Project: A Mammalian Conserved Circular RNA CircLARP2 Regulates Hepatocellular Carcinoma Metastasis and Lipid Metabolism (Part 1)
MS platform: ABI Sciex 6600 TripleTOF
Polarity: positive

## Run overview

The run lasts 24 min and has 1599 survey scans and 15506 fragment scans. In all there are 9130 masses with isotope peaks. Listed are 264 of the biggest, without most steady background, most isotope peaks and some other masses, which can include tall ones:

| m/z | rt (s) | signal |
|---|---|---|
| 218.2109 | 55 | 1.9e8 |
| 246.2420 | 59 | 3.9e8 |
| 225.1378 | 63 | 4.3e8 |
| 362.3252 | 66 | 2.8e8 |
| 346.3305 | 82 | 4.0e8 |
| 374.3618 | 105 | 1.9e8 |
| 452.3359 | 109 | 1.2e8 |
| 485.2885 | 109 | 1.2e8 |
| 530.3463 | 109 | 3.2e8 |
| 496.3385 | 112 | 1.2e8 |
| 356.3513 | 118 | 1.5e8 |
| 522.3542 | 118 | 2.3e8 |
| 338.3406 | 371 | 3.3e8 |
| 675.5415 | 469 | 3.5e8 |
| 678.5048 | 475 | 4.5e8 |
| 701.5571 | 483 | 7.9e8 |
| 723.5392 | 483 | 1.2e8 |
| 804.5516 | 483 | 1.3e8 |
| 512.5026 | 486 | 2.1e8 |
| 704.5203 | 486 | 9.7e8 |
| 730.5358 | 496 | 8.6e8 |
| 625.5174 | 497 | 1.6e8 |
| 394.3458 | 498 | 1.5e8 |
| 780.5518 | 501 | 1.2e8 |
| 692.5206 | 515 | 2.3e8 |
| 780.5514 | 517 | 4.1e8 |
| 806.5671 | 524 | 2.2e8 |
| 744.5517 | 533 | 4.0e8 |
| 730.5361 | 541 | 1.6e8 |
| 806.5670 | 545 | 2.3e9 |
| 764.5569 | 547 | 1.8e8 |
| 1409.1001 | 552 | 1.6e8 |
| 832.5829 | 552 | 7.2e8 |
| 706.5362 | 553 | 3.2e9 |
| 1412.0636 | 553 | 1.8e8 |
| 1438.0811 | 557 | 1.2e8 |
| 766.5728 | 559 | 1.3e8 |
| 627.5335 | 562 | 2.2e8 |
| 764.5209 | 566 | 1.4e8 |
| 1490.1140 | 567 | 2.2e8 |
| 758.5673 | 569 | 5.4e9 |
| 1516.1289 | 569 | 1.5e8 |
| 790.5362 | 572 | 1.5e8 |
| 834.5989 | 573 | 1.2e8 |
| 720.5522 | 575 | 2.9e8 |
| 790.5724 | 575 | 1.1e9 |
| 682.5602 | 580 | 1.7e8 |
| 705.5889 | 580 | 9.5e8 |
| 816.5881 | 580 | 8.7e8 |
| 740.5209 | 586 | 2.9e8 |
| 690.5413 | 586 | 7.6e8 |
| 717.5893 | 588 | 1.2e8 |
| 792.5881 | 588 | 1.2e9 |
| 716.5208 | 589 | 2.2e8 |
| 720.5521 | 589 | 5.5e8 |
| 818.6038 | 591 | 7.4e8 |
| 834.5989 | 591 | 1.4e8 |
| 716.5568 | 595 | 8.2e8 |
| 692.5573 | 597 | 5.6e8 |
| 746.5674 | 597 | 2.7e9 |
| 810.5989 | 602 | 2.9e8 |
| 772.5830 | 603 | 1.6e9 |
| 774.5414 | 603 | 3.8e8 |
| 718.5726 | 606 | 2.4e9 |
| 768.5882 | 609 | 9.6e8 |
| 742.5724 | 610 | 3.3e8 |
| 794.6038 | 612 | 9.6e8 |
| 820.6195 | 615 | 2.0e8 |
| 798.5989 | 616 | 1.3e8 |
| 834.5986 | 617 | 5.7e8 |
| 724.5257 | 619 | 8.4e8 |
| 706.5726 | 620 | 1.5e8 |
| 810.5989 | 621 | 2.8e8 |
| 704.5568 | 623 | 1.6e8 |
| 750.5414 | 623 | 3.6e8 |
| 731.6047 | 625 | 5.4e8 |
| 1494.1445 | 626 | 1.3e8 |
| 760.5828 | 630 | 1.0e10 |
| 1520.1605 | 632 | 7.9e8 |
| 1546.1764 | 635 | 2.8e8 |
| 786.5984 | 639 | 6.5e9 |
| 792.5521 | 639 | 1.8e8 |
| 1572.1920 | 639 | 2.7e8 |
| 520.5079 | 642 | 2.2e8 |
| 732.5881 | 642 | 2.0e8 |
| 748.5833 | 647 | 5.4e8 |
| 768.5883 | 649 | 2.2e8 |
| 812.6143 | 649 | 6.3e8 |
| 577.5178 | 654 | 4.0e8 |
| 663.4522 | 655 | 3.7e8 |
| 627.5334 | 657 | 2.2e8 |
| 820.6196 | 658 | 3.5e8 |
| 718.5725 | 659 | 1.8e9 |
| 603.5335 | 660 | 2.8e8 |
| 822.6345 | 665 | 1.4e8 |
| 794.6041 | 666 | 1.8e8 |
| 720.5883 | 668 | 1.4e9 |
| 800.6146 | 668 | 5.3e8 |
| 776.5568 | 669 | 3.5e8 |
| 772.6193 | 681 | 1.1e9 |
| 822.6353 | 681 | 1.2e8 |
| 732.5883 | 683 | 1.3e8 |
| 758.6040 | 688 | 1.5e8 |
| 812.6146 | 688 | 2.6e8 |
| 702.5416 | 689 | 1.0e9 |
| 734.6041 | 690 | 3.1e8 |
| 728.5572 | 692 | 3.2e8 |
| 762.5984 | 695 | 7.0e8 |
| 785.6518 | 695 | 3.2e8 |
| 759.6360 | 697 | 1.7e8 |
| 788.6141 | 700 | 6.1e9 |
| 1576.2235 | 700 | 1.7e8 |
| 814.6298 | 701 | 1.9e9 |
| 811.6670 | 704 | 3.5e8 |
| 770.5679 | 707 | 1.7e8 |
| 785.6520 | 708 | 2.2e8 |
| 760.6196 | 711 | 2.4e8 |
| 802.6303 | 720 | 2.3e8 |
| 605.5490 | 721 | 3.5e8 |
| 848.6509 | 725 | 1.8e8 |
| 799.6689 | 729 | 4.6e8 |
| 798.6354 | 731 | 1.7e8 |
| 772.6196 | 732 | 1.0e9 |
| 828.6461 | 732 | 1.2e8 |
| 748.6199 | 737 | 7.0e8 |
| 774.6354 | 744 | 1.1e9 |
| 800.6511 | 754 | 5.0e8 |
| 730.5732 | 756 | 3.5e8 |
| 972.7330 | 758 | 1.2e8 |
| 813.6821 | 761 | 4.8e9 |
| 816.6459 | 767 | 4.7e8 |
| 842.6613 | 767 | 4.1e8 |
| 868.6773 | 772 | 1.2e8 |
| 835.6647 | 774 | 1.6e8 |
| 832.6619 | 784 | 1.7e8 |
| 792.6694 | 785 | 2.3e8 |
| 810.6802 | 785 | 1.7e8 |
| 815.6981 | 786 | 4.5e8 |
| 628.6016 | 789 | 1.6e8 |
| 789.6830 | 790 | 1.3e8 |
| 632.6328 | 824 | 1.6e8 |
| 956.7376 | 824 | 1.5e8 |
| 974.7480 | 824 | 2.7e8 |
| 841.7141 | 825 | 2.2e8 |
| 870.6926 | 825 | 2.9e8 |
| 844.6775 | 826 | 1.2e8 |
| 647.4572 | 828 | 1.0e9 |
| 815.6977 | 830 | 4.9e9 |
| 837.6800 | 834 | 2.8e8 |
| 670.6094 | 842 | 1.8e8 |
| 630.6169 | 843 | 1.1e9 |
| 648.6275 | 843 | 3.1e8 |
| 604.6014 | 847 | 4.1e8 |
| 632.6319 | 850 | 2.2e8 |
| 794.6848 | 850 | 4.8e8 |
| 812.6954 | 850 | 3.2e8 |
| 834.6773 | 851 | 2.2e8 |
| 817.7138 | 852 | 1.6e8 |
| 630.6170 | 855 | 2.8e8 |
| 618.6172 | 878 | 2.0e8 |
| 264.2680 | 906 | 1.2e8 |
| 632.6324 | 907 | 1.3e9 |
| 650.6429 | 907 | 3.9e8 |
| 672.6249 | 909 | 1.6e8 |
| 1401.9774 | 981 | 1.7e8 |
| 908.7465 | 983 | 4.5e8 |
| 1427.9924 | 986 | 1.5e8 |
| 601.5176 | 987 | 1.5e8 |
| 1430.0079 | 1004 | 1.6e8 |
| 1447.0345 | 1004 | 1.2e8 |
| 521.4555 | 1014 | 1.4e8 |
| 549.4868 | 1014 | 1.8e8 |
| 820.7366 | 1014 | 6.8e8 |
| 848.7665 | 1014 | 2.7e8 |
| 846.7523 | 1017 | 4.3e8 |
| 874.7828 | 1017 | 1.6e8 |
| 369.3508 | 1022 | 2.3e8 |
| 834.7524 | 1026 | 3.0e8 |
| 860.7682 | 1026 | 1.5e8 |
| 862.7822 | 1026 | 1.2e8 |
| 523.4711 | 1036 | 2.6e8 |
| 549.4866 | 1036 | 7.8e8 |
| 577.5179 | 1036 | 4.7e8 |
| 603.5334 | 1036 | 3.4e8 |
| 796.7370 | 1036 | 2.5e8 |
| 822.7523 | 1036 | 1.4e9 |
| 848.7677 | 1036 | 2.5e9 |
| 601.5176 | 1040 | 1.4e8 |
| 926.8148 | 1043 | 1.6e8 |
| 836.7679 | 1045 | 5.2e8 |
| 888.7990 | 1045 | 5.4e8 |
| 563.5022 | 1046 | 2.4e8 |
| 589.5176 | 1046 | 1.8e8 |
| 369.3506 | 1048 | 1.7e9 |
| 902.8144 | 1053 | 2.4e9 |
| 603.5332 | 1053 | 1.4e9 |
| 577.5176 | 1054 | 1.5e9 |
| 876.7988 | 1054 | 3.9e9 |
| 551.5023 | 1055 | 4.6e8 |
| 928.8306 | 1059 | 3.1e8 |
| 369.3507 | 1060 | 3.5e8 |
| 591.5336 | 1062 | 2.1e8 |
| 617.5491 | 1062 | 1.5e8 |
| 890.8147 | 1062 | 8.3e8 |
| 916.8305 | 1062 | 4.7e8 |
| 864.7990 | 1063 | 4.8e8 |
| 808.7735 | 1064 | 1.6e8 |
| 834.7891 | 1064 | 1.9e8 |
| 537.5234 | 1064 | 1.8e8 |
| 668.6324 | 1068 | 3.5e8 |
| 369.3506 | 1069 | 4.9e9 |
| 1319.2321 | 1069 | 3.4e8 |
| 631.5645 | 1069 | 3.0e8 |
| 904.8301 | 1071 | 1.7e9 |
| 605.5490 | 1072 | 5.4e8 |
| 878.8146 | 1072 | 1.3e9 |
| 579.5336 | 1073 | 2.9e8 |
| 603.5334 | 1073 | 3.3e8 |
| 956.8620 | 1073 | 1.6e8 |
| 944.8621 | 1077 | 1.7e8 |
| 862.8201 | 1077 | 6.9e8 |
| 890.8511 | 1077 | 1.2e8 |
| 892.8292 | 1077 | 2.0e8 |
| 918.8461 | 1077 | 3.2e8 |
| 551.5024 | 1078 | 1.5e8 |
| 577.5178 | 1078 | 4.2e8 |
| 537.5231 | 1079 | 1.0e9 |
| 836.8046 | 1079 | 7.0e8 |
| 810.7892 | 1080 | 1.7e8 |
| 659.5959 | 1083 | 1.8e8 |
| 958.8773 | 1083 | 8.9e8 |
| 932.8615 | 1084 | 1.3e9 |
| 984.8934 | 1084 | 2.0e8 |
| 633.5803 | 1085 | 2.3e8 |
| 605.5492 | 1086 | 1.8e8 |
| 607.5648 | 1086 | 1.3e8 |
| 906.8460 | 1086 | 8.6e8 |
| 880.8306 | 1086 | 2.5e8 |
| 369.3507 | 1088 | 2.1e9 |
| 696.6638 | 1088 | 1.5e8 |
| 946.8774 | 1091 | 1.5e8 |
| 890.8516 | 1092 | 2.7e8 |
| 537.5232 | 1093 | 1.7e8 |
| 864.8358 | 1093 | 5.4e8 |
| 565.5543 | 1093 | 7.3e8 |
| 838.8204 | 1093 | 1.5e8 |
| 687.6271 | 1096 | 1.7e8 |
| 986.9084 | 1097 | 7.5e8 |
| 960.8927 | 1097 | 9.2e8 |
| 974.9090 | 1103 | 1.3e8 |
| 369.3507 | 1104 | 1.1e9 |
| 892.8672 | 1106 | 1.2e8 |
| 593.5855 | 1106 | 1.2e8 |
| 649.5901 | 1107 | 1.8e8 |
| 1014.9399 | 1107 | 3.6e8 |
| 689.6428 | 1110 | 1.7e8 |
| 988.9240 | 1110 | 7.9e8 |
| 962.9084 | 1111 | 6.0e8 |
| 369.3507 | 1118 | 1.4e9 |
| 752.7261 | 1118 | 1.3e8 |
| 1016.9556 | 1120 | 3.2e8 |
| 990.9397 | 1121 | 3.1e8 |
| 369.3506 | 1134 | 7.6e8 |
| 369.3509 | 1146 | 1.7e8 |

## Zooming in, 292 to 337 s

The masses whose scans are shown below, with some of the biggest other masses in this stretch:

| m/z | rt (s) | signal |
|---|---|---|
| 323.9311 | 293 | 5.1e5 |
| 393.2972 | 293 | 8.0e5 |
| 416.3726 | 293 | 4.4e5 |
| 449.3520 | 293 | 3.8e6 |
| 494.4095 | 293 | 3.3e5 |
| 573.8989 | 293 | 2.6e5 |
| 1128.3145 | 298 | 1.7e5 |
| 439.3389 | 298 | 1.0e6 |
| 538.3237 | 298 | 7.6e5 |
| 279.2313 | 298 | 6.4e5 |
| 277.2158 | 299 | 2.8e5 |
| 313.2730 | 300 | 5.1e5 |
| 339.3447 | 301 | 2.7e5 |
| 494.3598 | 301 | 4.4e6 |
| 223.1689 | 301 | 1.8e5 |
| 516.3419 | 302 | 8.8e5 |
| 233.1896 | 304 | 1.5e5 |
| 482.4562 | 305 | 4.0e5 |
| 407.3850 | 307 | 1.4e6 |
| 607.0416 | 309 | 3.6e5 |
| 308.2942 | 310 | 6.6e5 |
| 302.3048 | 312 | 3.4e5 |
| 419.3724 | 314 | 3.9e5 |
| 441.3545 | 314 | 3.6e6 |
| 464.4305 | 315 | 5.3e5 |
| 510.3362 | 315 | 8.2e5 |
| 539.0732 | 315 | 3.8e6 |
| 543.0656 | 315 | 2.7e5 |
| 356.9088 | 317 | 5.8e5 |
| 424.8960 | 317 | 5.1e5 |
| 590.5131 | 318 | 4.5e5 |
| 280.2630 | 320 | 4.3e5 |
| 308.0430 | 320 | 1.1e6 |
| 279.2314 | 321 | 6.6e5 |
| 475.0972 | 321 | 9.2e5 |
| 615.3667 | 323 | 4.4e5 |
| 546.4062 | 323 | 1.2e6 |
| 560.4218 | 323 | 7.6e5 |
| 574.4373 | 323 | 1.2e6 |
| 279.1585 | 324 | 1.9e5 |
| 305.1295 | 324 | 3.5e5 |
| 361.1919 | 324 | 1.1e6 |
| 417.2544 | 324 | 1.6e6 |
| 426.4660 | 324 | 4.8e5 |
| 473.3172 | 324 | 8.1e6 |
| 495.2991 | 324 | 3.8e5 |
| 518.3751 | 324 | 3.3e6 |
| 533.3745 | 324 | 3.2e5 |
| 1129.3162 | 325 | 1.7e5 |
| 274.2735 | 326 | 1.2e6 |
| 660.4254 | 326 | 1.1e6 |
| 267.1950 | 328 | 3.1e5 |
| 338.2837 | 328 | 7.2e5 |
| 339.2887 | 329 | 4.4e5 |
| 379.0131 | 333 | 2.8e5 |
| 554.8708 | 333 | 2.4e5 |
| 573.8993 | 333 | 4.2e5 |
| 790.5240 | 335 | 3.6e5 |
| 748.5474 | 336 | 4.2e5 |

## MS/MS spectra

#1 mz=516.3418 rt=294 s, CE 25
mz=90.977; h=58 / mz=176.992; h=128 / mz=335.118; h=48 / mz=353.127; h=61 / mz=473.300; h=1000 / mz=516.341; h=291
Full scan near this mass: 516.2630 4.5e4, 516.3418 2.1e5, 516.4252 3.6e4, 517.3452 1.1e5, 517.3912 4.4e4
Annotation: Likely the lipid LPE O-20:1 (C25H52NO6P, [M+Na]+). (p = 0.72).
Assigned peaks: 176.992 C3H7NaO5P+; 473.300 C23H47NaO6P+ (C2H5N lost); 516.341 precursor

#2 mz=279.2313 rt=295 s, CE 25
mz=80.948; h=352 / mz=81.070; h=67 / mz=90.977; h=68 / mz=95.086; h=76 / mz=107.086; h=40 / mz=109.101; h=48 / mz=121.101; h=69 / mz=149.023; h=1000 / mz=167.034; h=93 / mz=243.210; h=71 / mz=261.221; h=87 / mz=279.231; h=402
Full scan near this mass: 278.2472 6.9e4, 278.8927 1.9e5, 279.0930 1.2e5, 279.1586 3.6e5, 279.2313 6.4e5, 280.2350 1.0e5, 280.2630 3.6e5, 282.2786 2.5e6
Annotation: Best ion formula, uncertain: C18H31O2+. Some main peaks are unassigned, so the spectrum may be mixed. The spectrum may be mixed.

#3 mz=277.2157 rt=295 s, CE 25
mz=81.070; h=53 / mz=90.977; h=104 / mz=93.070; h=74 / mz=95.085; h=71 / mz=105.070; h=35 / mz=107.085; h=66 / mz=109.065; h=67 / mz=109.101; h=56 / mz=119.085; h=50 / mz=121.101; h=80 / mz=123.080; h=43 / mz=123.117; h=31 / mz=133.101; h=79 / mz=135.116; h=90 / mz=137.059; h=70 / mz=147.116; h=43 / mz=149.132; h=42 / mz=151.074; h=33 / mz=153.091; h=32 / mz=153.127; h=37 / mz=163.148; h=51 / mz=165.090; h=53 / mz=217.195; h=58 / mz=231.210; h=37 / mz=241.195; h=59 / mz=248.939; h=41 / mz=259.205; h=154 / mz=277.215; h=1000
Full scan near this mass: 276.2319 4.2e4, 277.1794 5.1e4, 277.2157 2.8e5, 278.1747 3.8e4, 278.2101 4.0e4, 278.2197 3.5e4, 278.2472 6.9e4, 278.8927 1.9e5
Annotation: The ion is C18H29O2+. (p = 1.00).
Assigned peaks: 81.070 C6H9+; 93.070 C7H9+; 95.085 C7H11+; 105.070 C8H9+; 107.085 C8H11+; 109.065 C7H9O+; 109.101 C8H13+; 119.085 C9H11+; 121.101 C9H13+; 123.080 C8H11O+; 123.117 C9H15+; 133.101 C10H13+; 135.116 C10H15+; 137.059 C8H9O2+; 147.116 C11H15+; 149.132 C11H17+; 153.091 C9H13O2+; 153.127 C10H17O+; 163.148 C12H19+; 165.090 C10H13O2+; 217.195 C16H25+ (C2H4O2 lost); 231.210 C17H27+ (CH2O2 lost); 241.195 C18H25+ (2 H2O lost); 277.215 precursor

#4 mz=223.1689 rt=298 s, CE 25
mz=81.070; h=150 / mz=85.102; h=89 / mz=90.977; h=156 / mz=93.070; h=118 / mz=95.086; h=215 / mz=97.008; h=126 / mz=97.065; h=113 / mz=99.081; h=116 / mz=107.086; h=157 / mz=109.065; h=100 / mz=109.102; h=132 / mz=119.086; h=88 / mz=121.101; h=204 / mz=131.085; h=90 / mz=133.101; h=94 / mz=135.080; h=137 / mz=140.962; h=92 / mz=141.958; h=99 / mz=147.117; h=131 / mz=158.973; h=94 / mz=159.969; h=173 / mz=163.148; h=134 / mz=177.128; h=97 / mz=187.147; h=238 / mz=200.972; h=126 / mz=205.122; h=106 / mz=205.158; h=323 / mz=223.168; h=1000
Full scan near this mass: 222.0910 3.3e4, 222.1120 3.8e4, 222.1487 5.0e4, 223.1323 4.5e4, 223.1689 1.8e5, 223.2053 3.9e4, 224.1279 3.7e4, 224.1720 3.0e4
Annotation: Formula candidates: C14H23O2+, score 0.91. If C14H23O2+: fragment formulas: 205.158 C14H21O+, 187.147 C14H19+, 177.128 C12H17O+, 163.148 C12H19+, 147.117 C11H15+, 135.080 C9H11O+, 133.101 C10H13+, 121.101 C9H13+, 119.086 C9H11+, 109.102 C8H13+, 109.065 C7H9O+, 107.086 C8H11+, 99.081 C6H11O+, 97.065 C6H9O+, 95.086 C7H11+, 93.070 C7H9+, 85.102 C6H13+, 81.070 C6H9+. Losses from the precursor: H2O to 205.158, 2 H2O to 187.147, C2H6O to 177.128, C2H4O2 to 163.148.

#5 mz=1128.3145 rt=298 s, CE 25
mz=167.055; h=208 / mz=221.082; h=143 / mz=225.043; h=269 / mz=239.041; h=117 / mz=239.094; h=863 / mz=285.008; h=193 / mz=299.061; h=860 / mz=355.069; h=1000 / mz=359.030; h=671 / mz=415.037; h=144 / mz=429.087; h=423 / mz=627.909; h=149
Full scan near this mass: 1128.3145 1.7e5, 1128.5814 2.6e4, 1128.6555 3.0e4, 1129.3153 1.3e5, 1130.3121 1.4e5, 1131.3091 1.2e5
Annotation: Likely siloxane background ion. (p = 0.95)

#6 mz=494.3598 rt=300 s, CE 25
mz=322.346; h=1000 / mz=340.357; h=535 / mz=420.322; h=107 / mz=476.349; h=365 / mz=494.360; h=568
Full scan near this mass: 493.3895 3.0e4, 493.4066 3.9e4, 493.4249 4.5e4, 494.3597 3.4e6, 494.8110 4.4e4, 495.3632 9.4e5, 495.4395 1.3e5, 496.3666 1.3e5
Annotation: Comes out with scan 1, and together they fit one molecule, C25H52NO6P, as [M+Na]+ there and [M+H]+ here. [M+H]+ of LPE O-20:1, C25H52NO6P. (p = 0.91).
Assigned peaks: 322.346 C22H44N+; 340.357 C22H46NO+; 476.349 C25H51NO5P+ (H2O lost); 494.360 precursor

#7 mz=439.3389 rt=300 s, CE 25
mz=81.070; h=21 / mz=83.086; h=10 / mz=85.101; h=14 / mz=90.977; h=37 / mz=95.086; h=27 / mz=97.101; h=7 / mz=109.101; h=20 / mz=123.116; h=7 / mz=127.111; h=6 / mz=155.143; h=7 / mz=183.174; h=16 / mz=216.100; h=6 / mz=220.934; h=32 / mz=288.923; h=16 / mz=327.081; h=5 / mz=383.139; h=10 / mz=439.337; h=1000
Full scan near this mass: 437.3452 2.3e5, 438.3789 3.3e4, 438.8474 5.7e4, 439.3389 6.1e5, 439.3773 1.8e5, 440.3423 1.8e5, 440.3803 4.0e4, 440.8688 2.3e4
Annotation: Small ions: 127.111 C8H15O+, 109.101 C8H13+, 97.101 C7H13+, 95.086 C7H11+, 85.101 C6H13+, 83.086 C6H11+, 81.070 C6H9+.

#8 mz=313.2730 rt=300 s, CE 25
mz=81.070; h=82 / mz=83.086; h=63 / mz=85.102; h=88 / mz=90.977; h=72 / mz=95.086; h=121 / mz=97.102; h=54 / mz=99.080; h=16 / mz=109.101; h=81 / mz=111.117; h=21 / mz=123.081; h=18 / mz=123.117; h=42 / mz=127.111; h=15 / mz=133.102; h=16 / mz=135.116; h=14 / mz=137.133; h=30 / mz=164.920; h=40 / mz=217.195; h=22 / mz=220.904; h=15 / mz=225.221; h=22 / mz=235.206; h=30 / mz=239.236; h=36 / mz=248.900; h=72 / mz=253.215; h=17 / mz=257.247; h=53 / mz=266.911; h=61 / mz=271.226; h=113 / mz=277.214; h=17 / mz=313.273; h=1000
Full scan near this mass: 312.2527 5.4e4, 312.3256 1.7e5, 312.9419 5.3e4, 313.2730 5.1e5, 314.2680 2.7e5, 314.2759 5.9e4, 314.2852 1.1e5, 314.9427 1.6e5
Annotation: Tentatively the lipid MG 16:0 (C19H38O4, [M+H-H2O]+). (p = 0.70).
Assigned peaks: 81.070 C6H9+; 83.086 C6H11+; 85.102 C6H13+; 95.086 C7H11+; 97.102 C7H13+; 99.080 C6H11O+; 109.101 C8H13+; 111.117 C8H15+; 123.081 C8H11O+; 123.117 C9H15+; 127.111 C8H15O+; 133.102 C10H13+; 135.116 C10H15+; 137.133 C10H17+; 217.195 C16H25+; 225.221 C15H29O+ (C4H8O2 lost); 235.206 C16H27O+; 239.236 C16H31O+ (C3H6O2 lost); 257.247 C16H33O2+ (C3H4O lost); 313.273 precursor

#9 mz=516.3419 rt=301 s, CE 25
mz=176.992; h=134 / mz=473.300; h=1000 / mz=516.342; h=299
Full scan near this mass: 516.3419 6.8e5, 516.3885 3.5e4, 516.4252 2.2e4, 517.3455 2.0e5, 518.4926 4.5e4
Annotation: Likely the lipid LPE O-20:1 (C25H52NO6P, [M+Na]+). (p = 0.74).
Assigned peaks: 176.992 C3H7NaO5P+; 473.300 C23H47NaO6P+ (C2H5N lost); 516.342 precursor

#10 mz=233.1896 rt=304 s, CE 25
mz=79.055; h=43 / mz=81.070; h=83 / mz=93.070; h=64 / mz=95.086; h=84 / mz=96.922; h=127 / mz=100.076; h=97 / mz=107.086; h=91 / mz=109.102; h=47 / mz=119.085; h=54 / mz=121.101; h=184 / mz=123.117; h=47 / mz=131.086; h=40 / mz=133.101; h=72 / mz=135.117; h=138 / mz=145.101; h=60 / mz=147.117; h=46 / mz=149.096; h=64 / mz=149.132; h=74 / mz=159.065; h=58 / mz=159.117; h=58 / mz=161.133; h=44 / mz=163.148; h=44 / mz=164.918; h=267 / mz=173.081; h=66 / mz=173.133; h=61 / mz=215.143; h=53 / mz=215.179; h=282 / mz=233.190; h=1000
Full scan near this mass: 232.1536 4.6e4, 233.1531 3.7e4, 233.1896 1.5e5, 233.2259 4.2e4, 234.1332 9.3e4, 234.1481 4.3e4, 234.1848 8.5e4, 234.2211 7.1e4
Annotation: The ion is C16H25O+. (p = 1.00).
Assigned peaks: 79.055 C6H7+; 81.070 C6H9+; 93.070 C7H9+; 95.086 C7H11+; 107.086 C8H11+; 109.102 C8H13+; 119.085 C9H11+; 121.101 C9H13+; 123.117 C9H15+; 131.086 C10H11+; 133.101 C10H13+; 135.117 C10H15+ (C6H10O lost); 145.101 C11H13+ (C5H12O lost); 147.117 C11H15+ (C5H10O lost); 149.096 C10H13O+ (C6H12 lost); 149.132 C11H17+ (C5H8O lost); 159.117 C12H15+ (C4H10O lost); 161.133 C12H17+ (C4H8O lost); 163.148 C12H19+ (C4H6O lost); 173.133 C13H17+ (C3H8O lost); 215.179 C16H23+ (H2O lost); 233.190 precursor

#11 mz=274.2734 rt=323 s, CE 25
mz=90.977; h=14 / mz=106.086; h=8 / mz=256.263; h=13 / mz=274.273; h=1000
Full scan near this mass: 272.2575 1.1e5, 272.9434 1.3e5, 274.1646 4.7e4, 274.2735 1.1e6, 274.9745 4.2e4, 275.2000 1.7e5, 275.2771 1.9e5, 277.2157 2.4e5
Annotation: The ion is C16H36NO2+. (p = 1.00).
Assigned peaks: 106.086 C4H12NO2+; 256.263 C16H34NO+ (H2O lost); 274.273 precursor

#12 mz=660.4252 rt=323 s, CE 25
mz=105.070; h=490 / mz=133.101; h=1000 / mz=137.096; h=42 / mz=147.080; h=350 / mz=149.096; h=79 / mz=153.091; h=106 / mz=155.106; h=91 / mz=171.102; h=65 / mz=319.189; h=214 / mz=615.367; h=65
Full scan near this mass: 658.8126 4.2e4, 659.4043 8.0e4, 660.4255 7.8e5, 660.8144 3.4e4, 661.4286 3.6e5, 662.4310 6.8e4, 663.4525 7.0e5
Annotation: Formula candidates: C41H58NO6+, score 0.53. If C41H58NO6+: assigned product ions: 615.367 C39H51O6+, 171.102 C9H15O3+, 155.106 C9H15O2+, 153.091 C9H13O2+, 149.096 C10H13O+, 147.080 C10H11O+, 137.096 C9H13O+, 133.101 C10H13+, 105.070 C8H9+.

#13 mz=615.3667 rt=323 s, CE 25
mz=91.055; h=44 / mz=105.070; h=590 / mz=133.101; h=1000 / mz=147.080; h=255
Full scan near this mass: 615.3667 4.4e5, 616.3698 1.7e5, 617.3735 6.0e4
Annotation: Small ions: 133.101 C10H13+, 105.070 C8H9+.

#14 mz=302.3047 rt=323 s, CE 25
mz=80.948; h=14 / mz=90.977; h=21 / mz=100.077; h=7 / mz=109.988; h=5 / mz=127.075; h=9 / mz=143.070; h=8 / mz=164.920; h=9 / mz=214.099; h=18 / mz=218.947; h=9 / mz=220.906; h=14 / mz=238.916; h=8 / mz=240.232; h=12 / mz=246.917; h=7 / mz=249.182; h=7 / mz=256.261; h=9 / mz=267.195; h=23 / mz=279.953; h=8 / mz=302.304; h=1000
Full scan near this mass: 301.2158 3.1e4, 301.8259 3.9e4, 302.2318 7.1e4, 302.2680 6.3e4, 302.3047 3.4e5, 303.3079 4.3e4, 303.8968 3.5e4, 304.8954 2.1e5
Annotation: Best ion formula, uncertain: C18H40NO2+.

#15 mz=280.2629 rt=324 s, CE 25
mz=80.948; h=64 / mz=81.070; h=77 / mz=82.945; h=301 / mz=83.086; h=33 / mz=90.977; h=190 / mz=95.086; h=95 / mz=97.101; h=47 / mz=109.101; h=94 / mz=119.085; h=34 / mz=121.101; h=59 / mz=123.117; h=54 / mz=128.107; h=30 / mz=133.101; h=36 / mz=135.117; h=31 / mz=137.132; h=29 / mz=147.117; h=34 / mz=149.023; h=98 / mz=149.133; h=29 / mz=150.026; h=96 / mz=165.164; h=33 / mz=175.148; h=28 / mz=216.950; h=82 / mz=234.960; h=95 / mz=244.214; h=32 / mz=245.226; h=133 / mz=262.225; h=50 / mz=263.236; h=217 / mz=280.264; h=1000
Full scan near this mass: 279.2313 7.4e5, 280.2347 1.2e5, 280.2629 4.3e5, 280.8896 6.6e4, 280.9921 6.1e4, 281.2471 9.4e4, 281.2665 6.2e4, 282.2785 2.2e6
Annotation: The ion is C18H34NO+. Another ion of the same compound would help confirm this.

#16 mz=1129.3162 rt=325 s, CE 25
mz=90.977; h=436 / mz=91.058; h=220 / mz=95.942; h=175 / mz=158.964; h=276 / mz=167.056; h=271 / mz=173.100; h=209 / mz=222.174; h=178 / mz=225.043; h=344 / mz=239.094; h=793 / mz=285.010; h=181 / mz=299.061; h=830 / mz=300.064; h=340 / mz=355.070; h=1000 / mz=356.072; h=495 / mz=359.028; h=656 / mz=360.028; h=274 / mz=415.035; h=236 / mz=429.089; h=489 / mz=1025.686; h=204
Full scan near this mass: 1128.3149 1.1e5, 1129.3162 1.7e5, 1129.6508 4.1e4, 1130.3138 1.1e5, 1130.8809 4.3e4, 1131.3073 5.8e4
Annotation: Likely siloxane background ion. (p = 0.95)

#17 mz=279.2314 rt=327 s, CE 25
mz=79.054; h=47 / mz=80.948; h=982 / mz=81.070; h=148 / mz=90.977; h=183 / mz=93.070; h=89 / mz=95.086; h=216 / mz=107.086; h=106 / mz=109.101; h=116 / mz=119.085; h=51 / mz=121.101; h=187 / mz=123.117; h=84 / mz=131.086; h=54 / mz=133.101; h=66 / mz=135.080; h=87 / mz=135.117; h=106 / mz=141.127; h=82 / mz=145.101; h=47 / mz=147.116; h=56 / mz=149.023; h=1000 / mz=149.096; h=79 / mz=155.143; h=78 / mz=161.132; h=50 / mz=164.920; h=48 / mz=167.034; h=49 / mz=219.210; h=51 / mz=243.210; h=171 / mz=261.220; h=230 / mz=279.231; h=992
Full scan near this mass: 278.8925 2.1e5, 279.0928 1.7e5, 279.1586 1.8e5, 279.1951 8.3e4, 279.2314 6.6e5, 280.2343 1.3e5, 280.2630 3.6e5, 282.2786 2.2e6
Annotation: The ion is C18H31O2+. The spectrum may be mixed.

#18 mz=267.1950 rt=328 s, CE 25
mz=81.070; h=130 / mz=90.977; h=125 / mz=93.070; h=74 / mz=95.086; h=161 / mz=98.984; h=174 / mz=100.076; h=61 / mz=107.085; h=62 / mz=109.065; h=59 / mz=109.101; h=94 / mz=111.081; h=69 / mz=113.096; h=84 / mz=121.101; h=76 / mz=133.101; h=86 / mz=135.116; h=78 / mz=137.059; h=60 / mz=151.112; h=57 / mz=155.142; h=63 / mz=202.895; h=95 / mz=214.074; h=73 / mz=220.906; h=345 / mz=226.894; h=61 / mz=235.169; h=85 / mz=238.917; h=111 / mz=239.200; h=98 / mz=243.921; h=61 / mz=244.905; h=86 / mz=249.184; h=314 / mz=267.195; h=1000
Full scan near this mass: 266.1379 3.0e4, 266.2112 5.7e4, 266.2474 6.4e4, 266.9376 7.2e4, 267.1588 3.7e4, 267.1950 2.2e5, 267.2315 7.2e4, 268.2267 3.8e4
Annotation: The ion is C16H27O3+. (p = 0.94).
Assigned peaks: 81.070 C6H9+; 93.070 C7H9+; 95.086 C7H11+; 107.085 C8H11+; 109.065 C7H9O+; 109.101 C8H13+; 111.081 C7H11O+; 113.096 C7H13O+; 121.101 C9H13+; 133.101 C10H13+; 135.116 C10H15+; 137.059 C8H9O2+; 151.112 C10H15O+; 155.142 C10H19O+; 235.169 C15H23O2+ (CH4O lost); 267.195 precursor

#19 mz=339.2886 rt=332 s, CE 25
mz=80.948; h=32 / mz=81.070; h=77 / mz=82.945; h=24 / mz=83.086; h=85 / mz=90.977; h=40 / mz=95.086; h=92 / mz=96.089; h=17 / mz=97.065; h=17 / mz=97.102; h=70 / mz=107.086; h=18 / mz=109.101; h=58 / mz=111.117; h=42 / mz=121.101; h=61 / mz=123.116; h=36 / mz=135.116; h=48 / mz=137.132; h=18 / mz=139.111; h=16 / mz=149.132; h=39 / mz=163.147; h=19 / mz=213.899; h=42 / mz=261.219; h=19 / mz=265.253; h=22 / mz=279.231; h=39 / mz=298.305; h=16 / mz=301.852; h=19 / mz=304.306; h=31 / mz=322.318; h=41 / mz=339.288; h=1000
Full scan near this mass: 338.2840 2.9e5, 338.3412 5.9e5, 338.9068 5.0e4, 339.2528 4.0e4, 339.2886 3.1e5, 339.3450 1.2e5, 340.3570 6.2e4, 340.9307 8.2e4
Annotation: The ion is C21H39O3+. (p = 1.00). Class: Glycerolipids.
Assigned peaks: 81.070 C6H9+; 83.086 C6H11+; 95.086 C7H11+; 97.065 C6H9O+; 97.102 C7H13+; 107.086 C8H11+; 109.101 C8H13+; 111.117 C8H15+; 121.101 C9H13+; 123.116 C9H15+; 135.116 C10H15+; 137.132 C10H17+; 139.111 C9H15O+; 149.132 C11H17+; 265.253 C18H33O+ (C3H6O2 lost); 279.231 C18H31O2+ (C3H8O lost); 339.288 precursor

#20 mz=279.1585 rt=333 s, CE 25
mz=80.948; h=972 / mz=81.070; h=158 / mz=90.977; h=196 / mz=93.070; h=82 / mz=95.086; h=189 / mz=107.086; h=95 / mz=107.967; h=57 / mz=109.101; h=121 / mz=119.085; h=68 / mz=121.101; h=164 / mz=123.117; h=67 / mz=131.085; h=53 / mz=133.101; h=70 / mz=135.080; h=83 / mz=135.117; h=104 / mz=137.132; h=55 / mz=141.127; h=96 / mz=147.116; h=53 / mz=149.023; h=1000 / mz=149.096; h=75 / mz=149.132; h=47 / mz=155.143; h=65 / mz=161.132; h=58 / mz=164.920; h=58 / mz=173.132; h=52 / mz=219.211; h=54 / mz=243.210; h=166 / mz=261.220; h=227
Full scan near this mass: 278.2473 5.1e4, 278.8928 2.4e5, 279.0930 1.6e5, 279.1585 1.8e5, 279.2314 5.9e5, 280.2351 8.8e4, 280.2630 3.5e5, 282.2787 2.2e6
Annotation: The ion is C16H23O4+. (p = 1.00). Class: Benzene and substituted derivatives.
Assigned peaks: 81.070 C6H9+; 93.070 C7H9+; 95.086 C7H11+; 107.086 C8H11+; 109.101 C8H13+; 119.085 C9H11+; 121.101 C9H13+; 123.117 C9H15+; 131.085 C10H11+; 133.101 C10H13+; 135.080 C9H11O+; 135.117 C10H15+; 137.132 C10H17+; 141.127 C9H17O+; 147.116 C11H15+; 149.023 C8H5O3+; 149.096 C10H13O+; 149.132 C11H17+; 155.143 C10H19O+; 161.132 C12H17+; 173.132 C13H17+

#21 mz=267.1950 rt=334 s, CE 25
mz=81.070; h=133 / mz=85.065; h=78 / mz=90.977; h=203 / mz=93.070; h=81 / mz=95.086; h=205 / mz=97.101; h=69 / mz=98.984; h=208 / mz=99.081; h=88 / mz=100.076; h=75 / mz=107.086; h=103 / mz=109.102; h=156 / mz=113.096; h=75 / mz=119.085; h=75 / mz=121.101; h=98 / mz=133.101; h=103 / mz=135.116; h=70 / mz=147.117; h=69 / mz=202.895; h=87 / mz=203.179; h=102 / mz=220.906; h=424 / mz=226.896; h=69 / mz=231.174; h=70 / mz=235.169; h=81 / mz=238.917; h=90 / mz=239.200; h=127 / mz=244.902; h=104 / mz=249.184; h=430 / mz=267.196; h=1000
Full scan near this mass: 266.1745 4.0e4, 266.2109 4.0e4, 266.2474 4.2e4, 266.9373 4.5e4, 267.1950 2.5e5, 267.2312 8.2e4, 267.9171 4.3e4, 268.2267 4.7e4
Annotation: The ion is C16H27O3+. (p = 0.94).
Assigned peaks: 81.070 C6H9+; 85.065 C5H9O+; 93.070 C7H9+; 95.086 C7H11+; 97.101 C7H13+; 99.081 C6H11O+; 107.086 C8H11+; 109.102 C8H13+; 113.096 C7H13O+; 119.085 C9H11+; 121.101 C9H13+; 133.101 C10H13+; 135.116 C10H15+; 147.117 C11H15+; 203.179 C15H23+ (CH2O2 + H2O lost); 231.174 C16H23O+ (2 H2O lost); 235.169 C15H23O2+ (CH4O lost); 239.200 C15H27O2+ (CO lost); 249.184 C16H25O2+ (H2O lost); 267.196 precursor

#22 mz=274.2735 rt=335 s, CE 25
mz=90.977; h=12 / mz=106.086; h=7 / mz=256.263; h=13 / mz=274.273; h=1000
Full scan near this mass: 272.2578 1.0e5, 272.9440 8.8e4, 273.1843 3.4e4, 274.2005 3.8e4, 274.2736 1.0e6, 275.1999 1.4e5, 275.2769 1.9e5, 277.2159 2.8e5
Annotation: The ion is C16H36NO2+. (p = 1.00).
Assigned peaks: 106.086 C4H12NO2+; 256.263 C16H34NO+ (H2O lost); 274.273 precursor

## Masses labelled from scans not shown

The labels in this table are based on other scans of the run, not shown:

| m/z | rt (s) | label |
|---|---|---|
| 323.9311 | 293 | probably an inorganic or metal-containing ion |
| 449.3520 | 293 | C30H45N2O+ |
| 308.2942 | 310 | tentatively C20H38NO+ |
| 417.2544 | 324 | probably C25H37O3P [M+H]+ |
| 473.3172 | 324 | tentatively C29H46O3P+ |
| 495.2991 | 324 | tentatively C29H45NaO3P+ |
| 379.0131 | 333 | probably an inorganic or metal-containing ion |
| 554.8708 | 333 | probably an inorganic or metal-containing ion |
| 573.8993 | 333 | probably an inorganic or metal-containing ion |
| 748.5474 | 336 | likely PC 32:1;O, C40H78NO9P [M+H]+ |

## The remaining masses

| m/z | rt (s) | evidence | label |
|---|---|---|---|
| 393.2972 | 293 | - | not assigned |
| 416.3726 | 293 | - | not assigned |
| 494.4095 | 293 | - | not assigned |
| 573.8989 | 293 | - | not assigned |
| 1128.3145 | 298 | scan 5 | probably a siloxane background ion |
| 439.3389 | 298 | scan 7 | not assigned |
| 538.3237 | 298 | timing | probably [M+2Na-H]+ of the molecule that gives 494.3598 (LPE O-20:1) |
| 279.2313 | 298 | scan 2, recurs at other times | tentatively C18H31O2+ (the spectrum may be mixed) (perhaps background, or a peak's tail) |
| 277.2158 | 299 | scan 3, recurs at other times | C18H29O2+ (perhaps background, or a peak's tail) |
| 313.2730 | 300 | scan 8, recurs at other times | tentatively MG 16:0, C19H38O4 [M+H-H2O]+ (perhaps background, or a peak's tail) |
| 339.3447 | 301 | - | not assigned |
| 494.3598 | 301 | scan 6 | LPE O-20:1, C25H52NO6P [M+H]+ |
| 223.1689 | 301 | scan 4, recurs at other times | not assigned (perhaps background, or a peak's tail) |
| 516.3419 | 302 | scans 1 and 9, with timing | probably [M+Na]+ of the molecule that gives 494.3598 (LPE O-20:1) |
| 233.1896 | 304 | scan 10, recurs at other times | C16H25O+ (perhaps background, or a peak's tail) |
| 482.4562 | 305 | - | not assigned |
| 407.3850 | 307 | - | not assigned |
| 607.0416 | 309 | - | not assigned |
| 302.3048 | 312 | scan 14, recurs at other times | tentatively C18H40NO2+ (perhaps background, or a peak's tail) |
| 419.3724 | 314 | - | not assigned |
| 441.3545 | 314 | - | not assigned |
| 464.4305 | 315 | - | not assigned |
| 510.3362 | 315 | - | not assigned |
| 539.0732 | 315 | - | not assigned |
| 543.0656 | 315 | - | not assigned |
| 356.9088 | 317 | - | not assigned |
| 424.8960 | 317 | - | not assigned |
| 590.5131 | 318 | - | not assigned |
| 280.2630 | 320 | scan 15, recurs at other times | probably C18H34NO+ (perhaps background, or a peak's tail) |
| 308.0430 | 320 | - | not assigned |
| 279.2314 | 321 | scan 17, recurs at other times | probably C18H31O2+ (the spectrum may be mixed) (perhaps background, or a peak's tail) |
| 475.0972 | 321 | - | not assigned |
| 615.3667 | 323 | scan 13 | not assigned |
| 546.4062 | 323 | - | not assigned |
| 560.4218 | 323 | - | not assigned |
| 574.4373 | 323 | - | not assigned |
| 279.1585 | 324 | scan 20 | C16H23O4+ |
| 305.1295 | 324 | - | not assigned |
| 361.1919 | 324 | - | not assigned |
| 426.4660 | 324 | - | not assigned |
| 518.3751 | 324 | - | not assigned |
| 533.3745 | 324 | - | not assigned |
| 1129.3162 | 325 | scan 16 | probably a siloxane background ion |
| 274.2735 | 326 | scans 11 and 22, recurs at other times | C16H36NO2+ (perhaps background, or a peak's tail) |
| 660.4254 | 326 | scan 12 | not assigned |
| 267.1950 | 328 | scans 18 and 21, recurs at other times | C16H27O3+ (perhaps background, or a peak's tail) |
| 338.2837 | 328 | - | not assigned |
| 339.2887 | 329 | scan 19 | C21H39O3+ |
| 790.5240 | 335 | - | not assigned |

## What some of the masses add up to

- At 301 s, 3 masses probably come from one molecule, LPE O-20:1 (C25H52NO6P): 494.3598 [M+H]+, 516.3419 [M+Na]+ and 538.3237 [M+2Na-H]+.